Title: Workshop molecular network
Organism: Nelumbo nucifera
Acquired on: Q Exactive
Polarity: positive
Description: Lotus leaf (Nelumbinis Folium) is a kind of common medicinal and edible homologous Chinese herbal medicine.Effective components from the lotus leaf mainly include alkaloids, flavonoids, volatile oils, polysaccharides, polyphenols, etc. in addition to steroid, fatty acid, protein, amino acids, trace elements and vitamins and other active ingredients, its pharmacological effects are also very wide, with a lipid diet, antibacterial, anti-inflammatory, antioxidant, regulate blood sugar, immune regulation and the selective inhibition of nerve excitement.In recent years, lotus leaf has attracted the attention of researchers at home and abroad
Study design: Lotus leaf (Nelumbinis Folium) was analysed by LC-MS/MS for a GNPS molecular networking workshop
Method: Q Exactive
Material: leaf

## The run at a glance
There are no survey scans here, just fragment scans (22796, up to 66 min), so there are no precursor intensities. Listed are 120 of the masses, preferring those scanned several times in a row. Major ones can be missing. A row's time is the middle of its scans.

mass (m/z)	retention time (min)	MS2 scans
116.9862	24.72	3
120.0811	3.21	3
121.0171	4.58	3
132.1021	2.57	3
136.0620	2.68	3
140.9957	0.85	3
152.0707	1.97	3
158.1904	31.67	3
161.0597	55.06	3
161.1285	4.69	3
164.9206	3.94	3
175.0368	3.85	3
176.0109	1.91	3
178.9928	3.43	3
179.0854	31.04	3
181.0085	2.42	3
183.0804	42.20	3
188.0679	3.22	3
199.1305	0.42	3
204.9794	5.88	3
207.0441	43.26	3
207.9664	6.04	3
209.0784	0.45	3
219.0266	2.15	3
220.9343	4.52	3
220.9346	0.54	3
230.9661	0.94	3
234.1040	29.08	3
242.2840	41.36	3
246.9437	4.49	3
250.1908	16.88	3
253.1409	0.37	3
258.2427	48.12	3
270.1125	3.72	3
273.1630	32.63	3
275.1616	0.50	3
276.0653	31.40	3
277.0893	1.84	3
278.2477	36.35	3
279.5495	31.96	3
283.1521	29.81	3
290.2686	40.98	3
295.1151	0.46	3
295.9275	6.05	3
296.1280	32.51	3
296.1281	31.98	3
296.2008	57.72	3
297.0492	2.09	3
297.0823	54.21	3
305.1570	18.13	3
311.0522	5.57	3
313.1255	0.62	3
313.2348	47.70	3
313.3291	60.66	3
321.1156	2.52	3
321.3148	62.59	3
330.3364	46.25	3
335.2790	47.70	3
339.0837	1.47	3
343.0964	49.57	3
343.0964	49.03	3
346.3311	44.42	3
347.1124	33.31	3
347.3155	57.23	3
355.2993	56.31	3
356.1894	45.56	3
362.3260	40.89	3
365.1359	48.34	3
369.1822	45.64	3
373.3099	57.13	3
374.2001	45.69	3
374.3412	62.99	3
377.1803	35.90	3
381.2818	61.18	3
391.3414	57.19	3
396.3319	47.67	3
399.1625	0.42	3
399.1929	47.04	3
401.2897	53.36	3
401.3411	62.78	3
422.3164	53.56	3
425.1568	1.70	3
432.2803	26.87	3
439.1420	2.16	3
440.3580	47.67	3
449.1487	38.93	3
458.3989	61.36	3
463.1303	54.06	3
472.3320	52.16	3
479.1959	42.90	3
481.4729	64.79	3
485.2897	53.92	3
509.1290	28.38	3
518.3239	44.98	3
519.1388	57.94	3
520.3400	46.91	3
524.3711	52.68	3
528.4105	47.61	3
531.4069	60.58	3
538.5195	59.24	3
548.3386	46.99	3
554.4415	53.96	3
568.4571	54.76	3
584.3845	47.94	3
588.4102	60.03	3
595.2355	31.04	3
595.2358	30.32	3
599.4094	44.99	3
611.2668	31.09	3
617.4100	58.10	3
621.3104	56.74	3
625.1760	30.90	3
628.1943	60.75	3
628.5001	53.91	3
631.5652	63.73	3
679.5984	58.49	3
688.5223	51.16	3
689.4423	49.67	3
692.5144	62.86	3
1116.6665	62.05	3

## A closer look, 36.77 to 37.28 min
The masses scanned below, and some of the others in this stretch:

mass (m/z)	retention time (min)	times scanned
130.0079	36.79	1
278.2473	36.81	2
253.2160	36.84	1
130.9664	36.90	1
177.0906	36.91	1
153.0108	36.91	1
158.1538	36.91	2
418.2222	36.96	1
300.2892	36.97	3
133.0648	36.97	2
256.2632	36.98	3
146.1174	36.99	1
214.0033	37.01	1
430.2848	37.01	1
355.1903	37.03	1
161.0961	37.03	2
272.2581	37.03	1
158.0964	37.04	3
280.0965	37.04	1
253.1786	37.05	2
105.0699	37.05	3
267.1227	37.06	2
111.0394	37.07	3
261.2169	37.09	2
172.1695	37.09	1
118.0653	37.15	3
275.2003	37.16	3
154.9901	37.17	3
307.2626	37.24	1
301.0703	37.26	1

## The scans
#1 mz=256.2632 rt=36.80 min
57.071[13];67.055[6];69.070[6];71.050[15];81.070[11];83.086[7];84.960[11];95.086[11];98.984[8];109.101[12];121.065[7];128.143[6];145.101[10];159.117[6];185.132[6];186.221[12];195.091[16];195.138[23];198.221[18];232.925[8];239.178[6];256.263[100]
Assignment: Best ion formula, uncertain: C16H34NO+.
Annotated peaks: 57.071 = C4H9+ | 67.055 = C5H7+ | 69.070 = C5H9+ | 71.050 = C4H7O+ | 81.070 = C6H9+ | 83.086 = C6H11+ | 95.086 = C7H11+ | 109.101 = C8H13+ | 128.143 = C8H18N+ | 186.221 = C12H28N+ | 198.221 = C13H28N+ | 256.263 = C16H34NO+ (precursor)

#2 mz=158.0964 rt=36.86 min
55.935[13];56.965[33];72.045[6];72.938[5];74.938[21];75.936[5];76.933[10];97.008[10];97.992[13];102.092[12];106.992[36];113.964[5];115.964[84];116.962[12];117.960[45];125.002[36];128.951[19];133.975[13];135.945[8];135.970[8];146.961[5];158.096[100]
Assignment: No annotation.

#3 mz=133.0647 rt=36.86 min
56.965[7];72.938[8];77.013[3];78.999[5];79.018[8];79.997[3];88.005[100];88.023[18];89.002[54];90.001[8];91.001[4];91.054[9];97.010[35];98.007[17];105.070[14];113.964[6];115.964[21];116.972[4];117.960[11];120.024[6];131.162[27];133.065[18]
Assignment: Best ion formula, uncertain: C9H9O+. The call may need more than this one scan. Some main peaks are unassigned, so the spectrum may be mixed.

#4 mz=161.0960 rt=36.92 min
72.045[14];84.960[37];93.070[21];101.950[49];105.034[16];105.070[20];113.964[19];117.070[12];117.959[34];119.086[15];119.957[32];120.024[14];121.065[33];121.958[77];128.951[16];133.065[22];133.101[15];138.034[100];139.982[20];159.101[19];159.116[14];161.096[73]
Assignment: Best ion formula, uncertain: C11H13O+. The call may need more than this one scan. Some main peaks are unassigned, so the spectrum may be mixed.

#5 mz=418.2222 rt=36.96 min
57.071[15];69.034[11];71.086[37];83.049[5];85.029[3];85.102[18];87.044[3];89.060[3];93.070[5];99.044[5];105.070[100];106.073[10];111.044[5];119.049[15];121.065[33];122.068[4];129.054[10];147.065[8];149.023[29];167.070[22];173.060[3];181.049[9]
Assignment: Best ion formula, uncertain: C23H32NO6+.
Annotated peaks: 57.071 = C4H9+ | 69.034 = C4H5O+ | 71.086 = C5H11+ | 83.049 = C5H7O+ | 85.102 = C6H13+ | 93.070 = C7H9+ | 99.044 = C5H7O2+ | 105.070 = C8H9+ | 111.044 = C6H7O2+ | 119.049 = C8H7O+ | 121.065 = C8H9O+ | 129.054 = C6H9O3+ | 147.065 = C6H11O4+ | 149.023 = C8H5O3+ | 167.070 = C9H11O3+ | 181.049 = C9H9O4+

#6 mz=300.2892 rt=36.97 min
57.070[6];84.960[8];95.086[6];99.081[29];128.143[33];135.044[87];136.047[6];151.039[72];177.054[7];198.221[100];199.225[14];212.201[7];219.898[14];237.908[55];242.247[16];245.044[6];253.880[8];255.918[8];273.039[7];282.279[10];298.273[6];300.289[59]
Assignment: Likely formula C18H37NO2 ([M+H]+, ion C18H38NO2+).

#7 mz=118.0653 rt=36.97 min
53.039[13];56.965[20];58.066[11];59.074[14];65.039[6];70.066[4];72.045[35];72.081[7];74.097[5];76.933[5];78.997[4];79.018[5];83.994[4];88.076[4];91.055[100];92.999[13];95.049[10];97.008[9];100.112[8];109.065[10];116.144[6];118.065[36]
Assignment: The ion is C8H8N+.
Annotated peaks: 53.039 = C4H5+ | 65.039 = C5H5+ | 91.055 = C7H7+ | 118.065 = C8H8N+ (precursor)

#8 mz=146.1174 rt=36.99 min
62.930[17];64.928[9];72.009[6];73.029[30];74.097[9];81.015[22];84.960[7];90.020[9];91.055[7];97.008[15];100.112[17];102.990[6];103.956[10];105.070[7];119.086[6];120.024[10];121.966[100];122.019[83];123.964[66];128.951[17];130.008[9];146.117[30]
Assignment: Best ion formula, uncertain: C7H16NO2+. Some main peaks are unassigned, so the spectrum may be mixed.

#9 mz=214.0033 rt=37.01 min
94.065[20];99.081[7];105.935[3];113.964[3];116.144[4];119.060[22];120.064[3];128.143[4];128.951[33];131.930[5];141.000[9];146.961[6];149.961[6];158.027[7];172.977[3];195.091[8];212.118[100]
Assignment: No confident match or formula.

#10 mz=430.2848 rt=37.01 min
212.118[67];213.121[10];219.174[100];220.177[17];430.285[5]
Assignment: Best ion formula, uncertain: C28H36N3O+.
Chance of each structure for C28H35N3O [M+H]+: CC(C)(C)c1cc(CNC(=Nc2ccccc2)Nc2ccccc2)cc(C(C)(C)C)c1O (in silico) 13% | none of these 87%
Annotated peaks: 212.118 = C13H14N3+ | 219.174 = C15H23O+ | 430.285 = C28H36N3O+ (precursor)

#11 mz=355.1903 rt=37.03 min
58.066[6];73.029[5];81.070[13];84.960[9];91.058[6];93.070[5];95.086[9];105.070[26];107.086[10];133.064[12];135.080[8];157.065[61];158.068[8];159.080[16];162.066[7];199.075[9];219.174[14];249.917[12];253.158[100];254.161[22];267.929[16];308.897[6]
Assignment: Likely formula C22H26O4 ([M+H]+, ion C22H27O4+). Likely class: Steroids and steroid derivatives.
Chance of each structure for C22H26O4 [M+H]+: CC(=O)Oc1ccc2c(c1)CCC1C2=CCC2(C)C(OC(C)=O)CCC12 22% | none of these 78%
Annotated peaks: 73.029 = C3H5O2+ | 81.070 = C6H9+ | 93.070 = C7H9+ | 95.086 = C7H11+ | 105.070 = C8H9+ | 107.086 = C8H11+ | 133.064 = C9H9O+ | 135.080 = C9H11O+ | 157.065 = C11H9O+ | 159.080 = C11H11O+ | 199.075 = C13H11O2+ | 219.174 = C15H23O+

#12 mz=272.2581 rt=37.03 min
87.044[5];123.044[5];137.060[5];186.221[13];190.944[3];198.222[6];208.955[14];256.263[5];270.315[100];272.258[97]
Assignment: Best ion formula, uncertain: C16H34NO2+.

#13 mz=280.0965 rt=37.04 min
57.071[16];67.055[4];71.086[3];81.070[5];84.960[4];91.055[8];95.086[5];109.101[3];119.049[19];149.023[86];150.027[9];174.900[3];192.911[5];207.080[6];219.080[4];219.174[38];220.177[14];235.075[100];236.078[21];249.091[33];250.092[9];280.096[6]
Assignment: Best ion formula, uncertain: C17H14NO3+.
Annotated peaks: 91.055 = C7H7+ | 119.049 = C8H7O+ | 149.023 = C8H5O3+ | 207.080 = C15H11O+ | 219.080 = C16H11O+ | 235.075 = C16H11O2+ | 280.096 = C17H14NO3+ (precursor)

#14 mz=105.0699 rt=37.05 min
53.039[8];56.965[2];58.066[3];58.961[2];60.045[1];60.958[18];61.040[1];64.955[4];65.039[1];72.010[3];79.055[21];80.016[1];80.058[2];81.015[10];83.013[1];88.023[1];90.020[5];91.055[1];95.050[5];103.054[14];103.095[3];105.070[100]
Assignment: The ion is C8H9+.

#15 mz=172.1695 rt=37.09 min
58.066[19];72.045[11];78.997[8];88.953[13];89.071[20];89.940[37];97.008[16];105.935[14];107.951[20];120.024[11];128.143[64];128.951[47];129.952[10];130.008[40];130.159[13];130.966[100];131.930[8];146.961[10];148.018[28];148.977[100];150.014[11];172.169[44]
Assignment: Likely formula C10H21NO ([M+H]+, ion C10H22NO+). Some main peaks are unassigned, so the spectrum may be mixed.

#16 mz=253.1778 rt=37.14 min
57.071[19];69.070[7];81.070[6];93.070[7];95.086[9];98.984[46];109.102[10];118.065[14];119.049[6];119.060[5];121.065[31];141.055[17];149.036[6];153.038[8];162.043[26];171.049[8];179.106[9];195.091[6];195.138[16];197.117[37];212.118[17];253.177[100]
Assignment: Small ions: 141.055 C7H9O3+, 69.070 C5H9+.

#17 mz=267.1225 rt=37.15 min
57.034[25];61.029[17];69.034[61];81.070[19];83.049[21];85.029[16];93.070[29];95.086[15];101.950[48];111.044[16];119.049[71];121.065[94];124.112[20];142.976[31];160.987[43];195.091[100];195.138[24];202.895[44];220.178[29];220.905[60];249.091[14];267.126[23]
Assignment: Likely formula C14H18O5 ([M+H]+, ion C14H19O5+).
Annotated peaks: 57.034 = C3H5O+ | 61.029 = C2H5O2+ | 69.034 = C4H5O+ | 81.070 = C6H9+ | 83.049 = C5H7O+ | 85.029 = C4H5O2+ | 93.070 = C7H9+ | 95.086 = C7H11+ | 111.044 = C6H7O2+ | 119.049 = C8H7O+ | 121.065 = C8H9O+ | 195.138 = C12H19O2+ | 267.126 = C14H19O5+ (precursor)

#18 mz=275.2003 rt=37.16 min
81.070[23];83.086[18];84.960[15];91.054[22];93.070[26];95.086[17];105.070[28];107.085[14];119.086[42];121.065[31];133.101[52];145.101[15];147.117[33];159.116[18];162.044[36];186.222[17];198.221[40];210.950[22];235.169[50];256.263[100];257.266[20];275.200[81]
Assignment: The ion is C18H27O2+.
Annotated peaks: 81.070 = C6H9+ | 83.086 = C6H11+ | 91.054 = C7H7+ | 93.070 = C7H9+ | 95.086 = C7H11+ | 105.070 = C8H9+ | 107.085 = C8H11+ | 119.086 = C9H11+ | 121.065 = C8H9O+ | 133.101 = C10H13+ | 145.101 = C11H13+ | 147.117 = C11H15+ | 159.116 = C12H15+ | 235.169 = C15H23O2+ | 275.200 = C18H27O2+ (precursor)

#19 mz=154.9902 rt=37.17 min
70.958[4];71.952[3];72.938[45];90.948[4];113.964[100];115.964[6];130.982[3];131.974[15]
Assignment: Likely inorganic or metal-containing ion.

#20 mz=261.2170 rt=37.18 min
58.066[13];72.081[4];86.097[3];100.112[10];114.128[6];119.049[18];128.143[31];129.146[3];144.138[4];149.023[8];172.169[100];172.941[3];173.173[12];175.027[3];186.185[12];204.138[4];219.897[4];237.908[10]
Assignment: Precursor loses C2H5NO2 to 186.185. Small ions: 128.143 C8H18N+, 114.128 C7H16N+, 100.112 C6H14N+. Tentative formulas, best first: C13H29N2O3+ 0.47.

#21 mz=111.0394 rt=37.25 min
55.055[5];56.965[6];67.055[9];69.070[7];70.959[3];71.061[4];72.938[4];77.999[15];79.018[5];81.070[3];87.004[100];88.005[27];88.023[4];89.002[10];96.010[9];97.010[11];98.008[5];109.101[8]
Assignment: Unknown.

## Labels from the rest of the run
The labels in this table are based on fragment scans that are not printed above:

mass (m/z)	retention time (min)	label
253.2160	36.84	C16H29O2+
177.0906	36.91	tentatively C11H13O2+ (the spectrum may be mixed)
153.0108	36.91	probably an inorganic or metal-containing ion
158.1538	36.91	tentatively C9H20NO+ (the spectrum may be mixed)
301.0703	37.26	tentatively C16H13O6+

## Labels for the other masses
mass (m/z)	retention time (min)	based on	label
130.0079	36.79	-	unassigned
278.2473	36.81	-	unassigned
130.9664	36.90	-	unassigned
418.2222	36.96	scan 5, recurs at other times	tentatively C23H32NO6+ (perhaps background, or a peak's tail)
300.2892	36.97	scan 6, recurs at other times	probably C18H37NO2 [M+H]+ (perhaps background, or a peak's tail)
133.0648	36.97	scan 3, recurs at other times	tentatively C9H9O+ (the spectrum may be mixed) (perhaps background, or a peak's tail)
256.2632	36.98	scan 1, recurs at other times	tentatively C16H34NO+ (perhaps background, or a peak's tail)
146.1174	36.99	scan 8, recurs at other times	tentatively C7H16NO2+ (the spectrum may be mixed) (perhaps background, or a peak's tail)
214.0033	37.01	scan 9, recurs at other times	unassigned (perhaps background, or a peak's tail)
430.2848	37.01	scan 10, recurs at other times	tentatively C28H36N3O+ (perhaps background, or a peak's tail)
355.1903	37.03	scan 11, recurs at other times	probably C22H26O4 [M+H]+ (perhaps background, or a peak's tail)
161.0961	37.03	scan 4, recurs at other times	tentatively C11H13O+ (the spectrum may be mixed) (perhaps background, or a peak's tail)
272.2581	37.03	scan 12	tentatively C16H34NO2+
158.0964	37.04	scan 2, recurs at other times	unassigned (perhaps background, or a peak's tail)
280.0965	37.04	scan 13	tentatively C17H14NO3+
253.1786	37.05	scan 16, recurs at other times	unassigned (perhaps background, or a peak's tail)
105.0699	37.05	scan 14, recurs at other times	probably C8H9+ (perhaps background, or a peak's tail)
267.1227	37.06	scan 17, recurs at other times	probably C14H18O5 [M+H]+ (perhaps background, or a peak's tail)
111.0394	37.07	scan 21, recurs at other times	unassigned (perhaps background, or a peak's tail)
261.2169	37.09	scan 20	unassigned
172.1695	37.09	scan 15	probably C10H21NO [M+H]+ (the spectrum may be mixed)
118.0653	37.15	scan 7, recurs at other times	C8H8N+ (perhaps background, or a peak's tail)
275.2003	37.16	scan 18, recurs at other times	C18H27O2+ (perhaps background, or a peak's tail)
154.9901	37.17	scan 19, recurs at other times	probably an inorganic or metal-containing ion (perhaps background, or a peak's tail)
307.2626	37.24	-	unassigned